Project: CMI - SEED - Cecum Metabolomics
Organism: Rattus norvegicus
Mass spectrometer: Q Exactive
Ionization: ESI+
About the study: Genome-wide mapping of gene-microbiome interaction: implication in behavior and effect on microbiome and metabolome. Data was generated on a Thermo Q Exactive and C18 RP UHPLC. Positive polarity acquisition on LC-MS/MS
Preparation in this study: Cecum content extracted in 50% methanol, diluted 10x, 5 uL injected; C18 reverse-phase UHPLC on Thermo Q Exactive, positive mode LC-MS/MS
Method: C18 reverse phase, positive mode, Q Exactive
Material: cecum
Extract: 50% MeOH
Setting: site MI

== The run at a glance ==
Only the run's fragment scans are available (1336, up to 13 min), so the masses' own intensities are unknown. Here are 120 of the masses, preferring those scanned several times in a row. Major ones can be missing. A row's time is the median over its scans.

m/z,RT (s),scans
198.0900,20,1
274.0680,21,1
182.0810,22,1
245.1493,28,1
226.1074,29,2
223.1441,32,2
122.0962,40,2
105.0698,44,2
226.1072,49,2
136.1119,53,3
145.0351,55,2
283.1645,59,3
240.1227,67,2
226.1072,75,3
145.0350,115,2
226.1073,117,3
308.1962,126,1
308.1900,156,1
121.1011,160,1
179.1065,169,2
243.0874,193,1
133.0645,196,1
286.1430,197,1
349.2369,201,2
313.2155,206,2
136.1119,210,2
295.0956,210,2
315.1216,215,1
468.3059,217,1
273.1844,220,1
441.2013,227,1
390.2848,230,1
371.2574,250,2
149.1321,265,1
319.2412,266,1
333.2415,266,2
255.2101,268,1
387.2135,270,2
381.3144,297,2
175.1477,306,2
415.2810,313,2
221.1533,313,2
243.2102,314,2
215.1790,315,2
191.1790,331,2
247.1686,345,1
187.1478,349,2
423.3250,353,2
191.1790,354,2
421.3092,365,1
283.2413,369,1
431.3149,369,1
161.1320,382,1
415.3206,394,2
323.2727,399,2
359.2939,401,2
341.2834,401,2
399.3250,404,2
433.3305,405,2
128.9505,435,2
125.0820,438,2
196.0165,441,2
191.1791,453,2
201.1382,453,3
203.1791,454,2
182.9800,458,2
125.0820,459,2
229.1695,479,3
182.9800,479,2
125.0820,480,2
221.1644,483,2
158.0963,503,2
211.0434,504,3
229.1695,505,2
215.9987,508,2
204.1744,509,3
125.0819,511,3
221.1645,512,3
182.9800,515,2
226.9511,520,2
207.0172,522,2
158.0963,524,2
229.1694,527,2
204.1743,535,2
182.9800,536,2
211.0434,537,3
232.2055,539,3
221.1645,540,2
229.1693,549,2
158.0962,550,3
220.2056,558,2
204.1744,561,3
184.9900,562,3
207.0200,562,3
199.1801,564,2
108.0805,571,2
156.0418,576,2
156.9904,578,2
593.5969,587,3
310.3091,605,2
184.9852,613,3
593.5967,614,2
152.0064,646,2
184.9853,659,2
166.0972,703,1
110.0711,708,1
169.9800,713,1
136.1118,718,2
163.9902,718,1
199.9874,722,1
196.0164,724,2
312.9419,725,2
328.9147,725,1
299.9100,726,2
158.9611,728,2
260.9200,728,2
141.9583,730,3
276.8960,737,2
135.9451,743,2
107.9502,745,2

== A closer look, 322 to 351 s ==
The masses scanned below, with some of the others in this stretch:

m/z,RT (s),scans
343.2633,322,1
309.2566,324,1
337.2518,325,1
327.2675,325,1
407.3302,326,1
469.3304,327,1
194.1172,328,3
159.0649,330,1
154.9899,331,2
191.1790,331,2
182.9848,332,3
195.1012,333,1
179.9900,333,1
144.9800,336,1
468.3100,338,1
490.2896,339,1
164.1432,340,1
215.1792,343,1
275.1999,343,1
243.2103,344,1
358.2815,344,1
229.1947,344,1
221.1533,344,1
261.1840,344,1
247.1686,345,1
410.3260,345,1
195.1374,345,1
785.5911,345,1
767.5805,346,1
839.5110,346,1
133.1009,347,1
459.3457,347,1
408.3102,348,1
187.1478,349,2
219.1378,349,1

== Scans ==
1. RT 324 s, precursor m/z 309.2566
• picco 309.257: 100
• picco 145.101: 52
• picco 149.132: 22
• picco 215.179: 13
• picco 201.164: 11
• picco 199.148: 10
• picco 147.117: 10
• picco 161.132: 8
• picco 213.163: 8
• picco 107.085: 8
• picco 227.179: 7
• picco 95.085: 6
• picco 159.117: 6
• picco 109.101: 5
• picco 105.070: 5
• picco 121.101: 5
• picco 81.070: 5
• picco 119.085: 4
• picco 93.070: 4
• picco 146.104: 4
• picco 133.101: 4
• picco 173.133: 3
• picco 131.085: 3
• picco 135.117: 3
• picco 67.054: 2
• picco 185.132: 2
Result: Composition C23H33+; not identified further. Possibly formed in the source. Estimated probability 0.95.
Assigned peaks:
  m/z 67.054 C5H7+
  m/z 81.070 C6H9+
  m/z 93.070 C7H9+
  m/z 95.085 C7H11+
  m/z 105.070 C8H9+
  m/z 107.085 C8H11+
  m/z 109.101 C8H13+
  m/z 119.085 C9H11+ (loss of C14H22)
  m/z 121.101 C9H13+ (loss of C14H20)
  m/z 131.085 C10H11+ (loss of C13H22)
  m/z 133.101 C10H13+ (loss of C13H20)
  m/z 135.117 C10H15+ (loss of C13H18)
  m/z 145.101 C11H13+ (loss of C12H20)
  m/z 147.117 C11H15+ (loss of C12H18)
  m/z 149.132 C11H17+ (loss of C12H16)
  m/z 159.117 C12H15+ (loss of C11H18)
  m/z 161.132 C12H17+ (loss of C11H16)
  m/z 173.133 C13H17+ (loss of C10H16)
  m/z 185.132 C14H17+ (loss of C9H16)
  m/z 199.148 C15H19+ (loss of C8H14)
  m/z 201.164 C15H21+ (loss of C8H12)
  m/z 213.163 C16H21+ (loss of C7H12)
  m/z 215.179 C16H23+ (loss of C7H10)
  m/z 227.179 C17H23+ (loss of C6H10)
  m/z 309.257 C23H33+ (precursor)

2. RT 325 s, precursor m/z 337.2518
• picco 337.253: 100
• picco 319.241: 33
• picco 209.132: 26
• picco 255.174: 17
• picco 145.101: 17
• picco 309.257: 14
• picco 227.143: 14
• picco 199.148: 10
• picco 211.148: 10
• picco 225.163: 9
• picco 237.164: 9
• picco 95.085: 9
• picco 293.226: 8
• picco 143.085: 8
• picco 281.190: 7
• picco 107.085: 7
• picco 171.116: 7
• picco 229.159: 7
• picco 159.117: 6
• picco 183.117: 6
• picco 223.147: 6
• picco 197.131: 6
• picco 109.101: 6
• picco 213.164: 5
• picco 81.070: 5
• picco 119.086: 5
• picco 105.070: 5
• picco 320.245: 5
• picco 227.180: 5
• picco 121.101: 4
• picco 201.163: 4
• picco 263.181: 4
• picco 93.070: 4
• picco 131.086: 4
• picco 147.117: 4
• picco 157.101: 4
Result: Composition C24H33O+; not identified further. Estimated probability 0.90.
Assigned peaks:
  m/z 81.070 C6H9+
  m/z 93.070 C7H9+
  m/z 95.085 C7H11+
  m/z 105.070 C8H9+
  m/z 107.085 C8H11+
  m/z 109.101 C8H13+
  m/z 119.086 C9H11+
  m/z 121.101 C9H13+
  m/z 131.086 C10H11+
  m/z 143.085 C11H11+ (loss of C13H22O)
  m/z 145.101 C11H13+ (loss of C13H20O)
  m/z 147.117 C11H15+ (loss of C13H18O)
  m/z 157.101 C12H13+ (loss of C12H20O)
  m/z 159.117 C12H15+ (loss of C12H18O)
  m/z 171.116 C13H15+ (loss of C11H18O)
  m/z 183.117 C14H15+ (loss of C10H18O)
  m/z 197.131 C15H17+ (loss of C9H16O)
  m/z 199.148 C15H19+ (loss of C9H14O)
  m/z 201.163 C15H21+ (loss of C9H12O)
  m/z 209.132 C16H17+ (loss of C8H16O)
  m/z 211.148 C16H19+ (loss of C8H14O)
  m/z 213.164 C16H21+ (loss of C8H12O)
  m/z 223.147 C17H19+ (loss of C7H14O)
  m/z 225.163 C17H21+ (loss of C7H12O)
  m/z 227.143 C16H19O+ (loss of C8H14)
  m/z 227.180 C17H23+ (loss of C7H10O)
  m/z 229.159 C16H21O+ (loss of C8H12)
  m/z 237.164 C18H21+ (loss of C6H12O)
  m/z 255.174 C18H23O+ (loss of C6H10)
  m/z 281.190 C20H25O+ (loss of C4H8)
  m/z 293.226 C22H29+ (loss of C2H4O)
  m/z 309.257 C23H33+ (loss of CO)
  m/z 319.241 C24H31+ (loss of H2O)
  m/z 337.253 C24H33O+ (precursor)

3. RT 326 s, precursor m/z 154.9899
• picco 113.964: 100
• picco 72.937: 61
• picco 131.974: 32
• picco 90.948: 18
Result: Reads as inorganic or metal-containing ion. Estimated probability 0.80.

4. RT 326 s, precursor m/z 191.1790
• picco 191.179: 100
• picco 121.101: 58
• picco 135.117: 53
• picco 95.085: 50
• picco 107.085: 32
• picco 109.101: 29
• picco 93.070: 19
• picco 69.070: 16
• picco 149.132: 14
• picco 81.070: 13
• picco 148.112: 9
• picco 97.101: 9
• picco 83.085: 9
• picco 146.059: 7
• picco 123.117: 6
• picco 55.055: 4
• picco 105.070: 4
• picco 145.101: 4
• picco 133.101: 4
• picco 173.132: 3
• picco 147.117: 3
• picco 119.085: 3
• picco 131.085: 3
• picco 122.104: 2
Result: Composition C14H23+; not identified further. Estimated probability 1.00.
Assigned peaks:
  m/z 55.055 C4H7+ (loss of C10H16)
  m/z 69.070 C5H9+ (loss of C9H14)
  m/z 81.070 C6H9+ (loss of C8H14)
  m/z 83.085 C6H11+ (loss of C8H12)
  m/z 93.070 C7H9+ (loss of C7H14)
  m/z 95.085 C7H11+ (loss of C7H12)
  m/z 97.101 C7H13+ (loss of C7H10)
  m/z 105.070 C8H9+ (loss of C6H14)
  m/z 107.085 C8H11+ (loss of C6H12)
  m/z 109.101 C8H13+ (loss of C6H10)
  m/z 119.085 C9H11+ (loss of C5H12)
  m/z 121.101 C9H13+ (loss of C5H10)
  m/z 123.117 C9H15+ (loss of C5H8)
  m/z 133.101 C10H13+ (loss of C4H10)
  m/z 135.117 C10H15+ (loss of C4H8)
  m/z 147.117 C11H15+ (loss of C3H8)
  m/z 149.132 C11H17+ (loss of C3H6)
  m/z 191.179 C14H23+ (precursor)

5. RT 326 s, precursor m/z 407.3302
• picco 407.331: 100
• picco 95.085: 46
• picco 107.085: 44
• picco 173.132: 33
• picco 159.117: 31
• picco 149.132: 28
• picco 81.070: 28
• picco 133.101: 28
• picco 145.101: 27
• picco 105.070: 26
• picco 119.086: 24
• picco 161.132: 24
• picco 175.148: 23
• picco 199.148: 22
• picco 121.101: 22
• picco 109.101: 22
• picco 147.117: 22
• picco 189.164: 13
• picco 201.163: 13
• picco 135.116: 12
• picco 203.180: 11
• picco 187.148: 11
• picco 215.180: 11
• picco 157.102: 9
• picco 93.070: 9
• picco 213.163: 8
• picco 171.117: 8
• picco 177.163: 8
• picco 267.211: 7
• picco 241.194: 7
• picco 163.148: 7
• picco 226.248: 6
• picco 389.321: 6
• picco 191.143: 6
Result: Composition C29H43O+; not identified further. Estimated probability 0.94. Likely class: Prenol lipids.
Assigned peaks:
  m/z 81.070 C6H9+
  m/z 93.070 C7H9+
  m/z 95.085 C7H11+
  m/z 105.070 C8H9+
  m/z 107.085 C8H11+
  m/z 109.101 C8H13+
  m/z 119.086 C9H11+
  m/z 121.101 C9H13+
  m/z 133.101 C10H13+
  m/z 135.116 C10H15+
  m/z 145.101 C11H13+
  m/z 147.117 C11H15+
  m/z 149.132 C11H17+
  m/z 157.102 C12H13+
  m/z 159.117 C12H15+
  m/z 161.132 C12H17+
  m/z 163.148 C12H19+
  m/z 171.117 C13H15+
  m/z 173.132 C13H17+
  m/z 175.148 C13H19+
  m/z 177.163 C13H21+
  m/z 187.148 C14H19+
  m/z 189.164 C14H21+
  m/z 191.143 C13H19O+
  m/z 199.148 C15H19+
  m/z 201.163 C15H21+
  m/z 203.180 C15H23+
  m/z 213.163 C16H21+ (loss of C13H22O)
  m/z 215.180 C16H23+ (loss of C13H20O)
  m/z 241.194 C18H25+ (loss of C11H18O)
  m/z 267.211 C20H27+ (loss of C9H16O)
  m/z 407.331 C29H43O+ (precursor)

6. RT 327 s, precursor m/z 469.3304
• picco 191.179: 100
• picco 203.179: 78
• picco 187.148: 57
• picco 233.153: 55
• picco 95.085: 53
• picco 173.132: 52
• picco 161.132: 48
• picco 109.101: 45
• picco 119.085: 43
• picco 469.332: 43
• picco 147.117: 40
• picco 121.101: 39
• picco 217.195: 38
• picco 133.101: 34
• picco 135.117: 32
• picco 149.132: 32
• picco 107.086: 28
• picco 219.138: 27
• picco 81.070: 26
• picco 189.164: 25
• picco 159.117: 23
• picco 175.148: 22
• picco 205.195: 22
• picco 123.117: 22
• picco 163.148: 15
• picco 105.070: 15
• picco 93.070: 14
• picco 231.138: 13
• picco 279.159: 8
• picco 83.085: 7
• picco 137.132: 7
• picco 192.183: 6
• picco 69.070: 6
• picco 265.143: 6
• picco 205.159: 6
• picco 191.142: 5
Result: Composition C30H45O4+; not identified further. Estimated probability 1.00. Likely class: Prenol lipids.
Assigned peaks:
  m/z 69.070 C5H9+
  m/z 81.070 C6H9+
  m/z 83.085 C6H11+
  m/z 93.070 C7H9+
  m/z 95.085 C7H11+
  m/z 105.070 C8H9+
  m/z 107.086 C8H11+
  m/z 109.101 C8H13+
  m/z 119.085 C9H11+
  m/z 121.101 C9H13+
  m/z 123.117 C9H15+
  m/z 133.101 C10H13+
  m/z 135.117 C10H15+
  m/z 137.132 C10H17+
  m/z 147.117 C11H15+
  m/z 149.132 C11H17+
  m/z 159.117 C12H15+
  m/z 161.132 C12H17+
  m/z 163.148 C12H19+
  m/z 173.132 C13H17+
  m/z 175.148 C13H19+
  m/z 187.148 C14H19+
  m/z 189.164 C14H21+
  m/z 191.142 C13H19O+
  m/z 191.179 C14H23+
  m/z 203.179 C15H23+
  m/z 205.159 C14H21O+
  m/z 205.195 C15H25+
  m/z 217.195 C16H25+
  m/z 219.138 C14H19O2+
  m/z 231.138 C15H19O2+
  m/z 233.153 C15H21O2+
  m/z 265.143 C15H21O4+
  m/z 279.159 C16H23O4+ (loss of C14H22)
  m/z 469.332 C30H45O4+ (precursor)

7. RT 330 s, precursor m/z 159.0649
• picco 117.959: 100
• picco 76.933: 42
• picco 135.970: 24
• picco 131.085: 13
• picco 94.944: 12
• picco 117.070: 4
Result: Reads as inorganic or metal-containing ion. Estimated probability 0.80.

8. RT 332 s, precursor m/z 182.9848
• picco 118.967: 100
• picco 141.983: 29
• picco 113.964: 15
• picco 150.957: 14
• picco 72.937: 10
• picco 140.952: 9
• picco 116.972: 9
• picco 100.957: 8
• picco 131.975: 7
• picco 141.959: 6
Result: Reads as inorganic or metal-containing ion. Estimated probability 0.80.

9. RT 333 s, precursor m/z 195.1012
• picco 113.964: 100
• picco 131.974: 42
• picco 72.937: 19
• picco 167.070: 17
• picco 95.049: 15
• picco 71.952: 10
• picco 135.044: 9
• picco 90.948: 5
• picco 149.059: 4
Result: Ion C11H15O3+, likely [M+H]+ of C11H14O3; structure open. Much of the strong signal is not assigned to this ion.

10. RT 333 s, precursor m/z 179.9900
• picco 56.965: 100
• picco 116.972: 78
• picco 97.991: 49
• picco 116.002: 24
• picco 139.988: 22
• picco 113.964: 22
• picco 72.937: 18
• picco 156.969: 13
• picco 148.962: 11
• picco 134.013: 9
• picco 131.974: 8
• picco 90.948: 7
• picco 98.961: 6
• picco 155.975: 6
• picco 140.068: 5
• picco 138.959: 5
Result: Reads as inorganic or metal-containing ion. Estimated probability 0.80.

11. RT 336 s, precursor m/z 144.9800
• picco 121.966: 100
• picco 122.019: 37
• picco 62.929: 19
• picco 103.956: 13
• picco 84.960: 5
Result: Reads as inorganic or metal-containing ion. Estimated probability 0.80.

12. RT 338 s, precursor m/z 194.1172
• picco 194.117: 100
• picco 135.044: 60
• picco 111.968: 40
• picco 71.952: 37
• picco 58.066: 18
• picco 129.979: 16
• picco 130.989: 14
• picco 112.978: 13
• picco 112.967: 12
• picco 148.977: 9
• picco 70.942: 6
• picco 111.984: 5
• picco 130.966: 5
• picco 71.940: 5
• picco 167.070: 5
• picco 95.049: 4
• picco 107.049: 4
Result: Ion C11H16NO2+, likely [M]+ of C11H16NO2; structure open.

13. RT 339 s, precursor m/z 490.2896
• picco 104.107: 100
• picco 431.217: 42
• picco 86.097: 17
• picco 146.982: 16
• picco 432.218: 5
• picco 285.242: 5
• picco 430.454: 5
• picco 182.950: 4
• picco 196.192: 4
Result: LPC 14:0, C22H46NO7P, [M+Na]+ (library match).
Assigned peaks:
  m/z 86.097 C5H12N+
  m/z 104.107 C5H14NO+
  m/z 146.982 C2H5NaO4P+
  m/z 285.242 C17H33O3+
  m/z 431.217 C19H37NaO7P+ (loss of C3H9N)

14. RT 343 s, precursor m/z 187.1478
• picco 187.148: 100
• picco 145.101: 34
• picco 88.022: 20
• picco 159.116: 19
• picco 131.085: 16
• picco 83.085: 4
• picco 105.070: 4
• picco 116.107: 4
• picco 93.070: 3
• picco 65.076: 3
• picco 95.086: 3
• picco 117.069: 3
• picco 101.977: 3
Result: Composition C14H19+; not identified further. Estimated probability 1.00.
Assigned peaks:
  m/z 83.085 C6H11+ (loss of C8H8)
  m/z 93.070 C7H9+ (loss of C7H10)
  m/z 95.086 C7H11+ (loss of C7H8)
  m/z 105.070 C8H9+ (loss of C6H10)
  m/z 117.069 C9H9+ (loss of C5H10)
  m/z 131.085 C10H11+ (loss of C4H8)
  m/z 145.101 C11H13+ (loss of C3H6)
  m/z 159.116 C12H15+ (loss of C2H4)
  m/z 187.148 C14H19+ (precursor)

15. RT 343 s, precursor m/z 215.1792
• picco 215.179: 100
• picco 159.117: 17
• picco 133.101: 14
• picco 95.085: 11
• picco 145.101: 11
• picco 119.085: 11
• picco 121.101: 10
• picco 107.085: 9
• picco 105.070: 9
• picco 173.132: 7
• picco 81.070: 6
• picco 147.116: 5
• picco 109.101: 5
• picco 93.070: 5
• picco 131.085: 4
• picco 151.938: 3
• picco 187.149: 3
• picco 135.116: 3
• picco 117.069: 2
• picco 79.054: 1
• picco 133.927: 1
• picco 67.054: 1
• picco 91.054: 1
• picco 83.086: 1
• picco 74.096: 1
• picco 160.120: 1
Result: Composition C16H23+; not identified further. Estimated probability 1.00.
Assigned peaks:
  m/z 67.054 C5H7+ (loss of C11H16)
  m/z 79.054 C6H7+ (loss of C10H16)
  m/z 81.070 C6H9+ (loss of C10H14)
  m/z 83.086 C6H11+ (loss of C10H12)
  m/z 91.054 C7H7+ (loss of C9H16)
  m/z 93.070 C7H9+ (loss of C9H14)
  m/z 95.085 C7H11+ (loss of C9H12)
  m/z 105.070 C8H9+ (loss of C8H14)
  m/z 107.085 C8H11+ (loss of C8H12)
  m/z 109.101 C8H13+ (loss of C8H10)
  m/z 117.069 C9H9+ (loss of C7H14)
  m/z 119.085 C9H11+ (loss of C7H12)
  m/z 121.101 C9H13+ (loss of C7H10)
  m/z 131.085 C10H11+ (loss of C6H12)
  m/z 133.101 C10H13+ (loss of C6H10)
  m/z 135.116 C10H15+ (loss of C6H8)
  m/z 145.101 C11H13+ (loss of C5H10)
  m/z 147.116 C11H15+ (loss of C5H8)
  m/z 159.117 C12H15+ (loss of C4H8)
  m/z 173.132 C13H17+ (loss of C3H6)
  m/z 187.149 C14H19+ (loss of C2H4)
  m/z 215.179 C16H23+ (precursor)

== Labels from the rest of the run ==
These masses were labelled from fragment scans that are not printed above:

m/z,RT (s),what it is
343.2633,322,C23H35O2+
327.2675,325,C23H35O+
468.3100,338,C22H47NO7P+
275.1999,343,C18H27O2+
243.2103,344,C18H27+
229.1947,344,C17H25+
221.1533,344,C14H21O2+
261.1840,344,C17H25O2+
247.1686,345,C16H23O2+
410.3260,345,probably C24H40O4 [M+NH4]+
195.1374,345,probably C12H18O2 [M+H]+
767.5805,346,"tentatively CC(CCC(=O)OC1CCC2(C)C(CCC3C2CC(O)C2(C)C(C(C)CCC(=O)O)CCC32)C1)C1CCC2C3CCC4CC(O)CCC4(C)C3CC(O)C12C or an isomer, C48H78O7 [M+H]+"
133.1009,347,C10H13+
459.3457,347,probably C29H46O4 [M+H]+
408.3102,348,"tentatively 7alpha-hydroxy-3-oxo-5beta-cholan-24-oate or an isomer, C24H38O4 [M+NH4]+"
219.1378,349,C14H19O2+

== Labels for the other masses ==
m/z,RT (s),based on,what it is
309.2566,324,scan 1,probably C23H33+
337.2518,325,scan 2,C24H33O+
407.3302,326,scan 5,C29H43O+
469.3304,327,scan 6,C30H45O4+
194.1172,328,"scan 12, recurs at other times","probably C11H16NO2 [M]+ (perhaps background, or a peak's tail)"
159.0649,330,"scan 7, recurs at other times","probably an inorganic or metal-containing ion (perhaps background, or a peak's tail)"
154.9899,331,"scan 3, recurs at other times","probably an inorganic or metal-containing ion (perhaps background, or a peak's tail)"
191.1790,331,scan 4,C14H23+
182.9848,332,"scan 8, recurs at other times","probably an inorganic or metal-containing ion (perhaps background, or a peak's tail)"
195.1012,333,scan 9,probably C11H14O3 [M+H]+ (the spectrum may be mixed)
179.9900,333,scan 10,probably an inorganic or metal-containing ion
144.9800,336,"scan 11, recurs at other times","probably an inorganic or metal-containing ion (perhaps background, or a peak's tail)"
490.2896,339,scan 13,"putatively LPC 14:0, C22H46NO7P [M+Na]+"
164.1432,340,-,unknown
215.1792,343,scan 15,C16H23+
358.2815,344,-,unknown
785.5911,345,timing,probably [2M+H]+ of the molecule that gives 410.3260 (C24H40O4)
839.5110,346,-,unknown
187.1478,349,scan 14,C14H19+

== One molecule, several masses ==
- At 345 s, 2 masses probably come from one molecule, C24H40O4: 410.3260 [M+NH4]+ and 785.5911 [2M+H]+.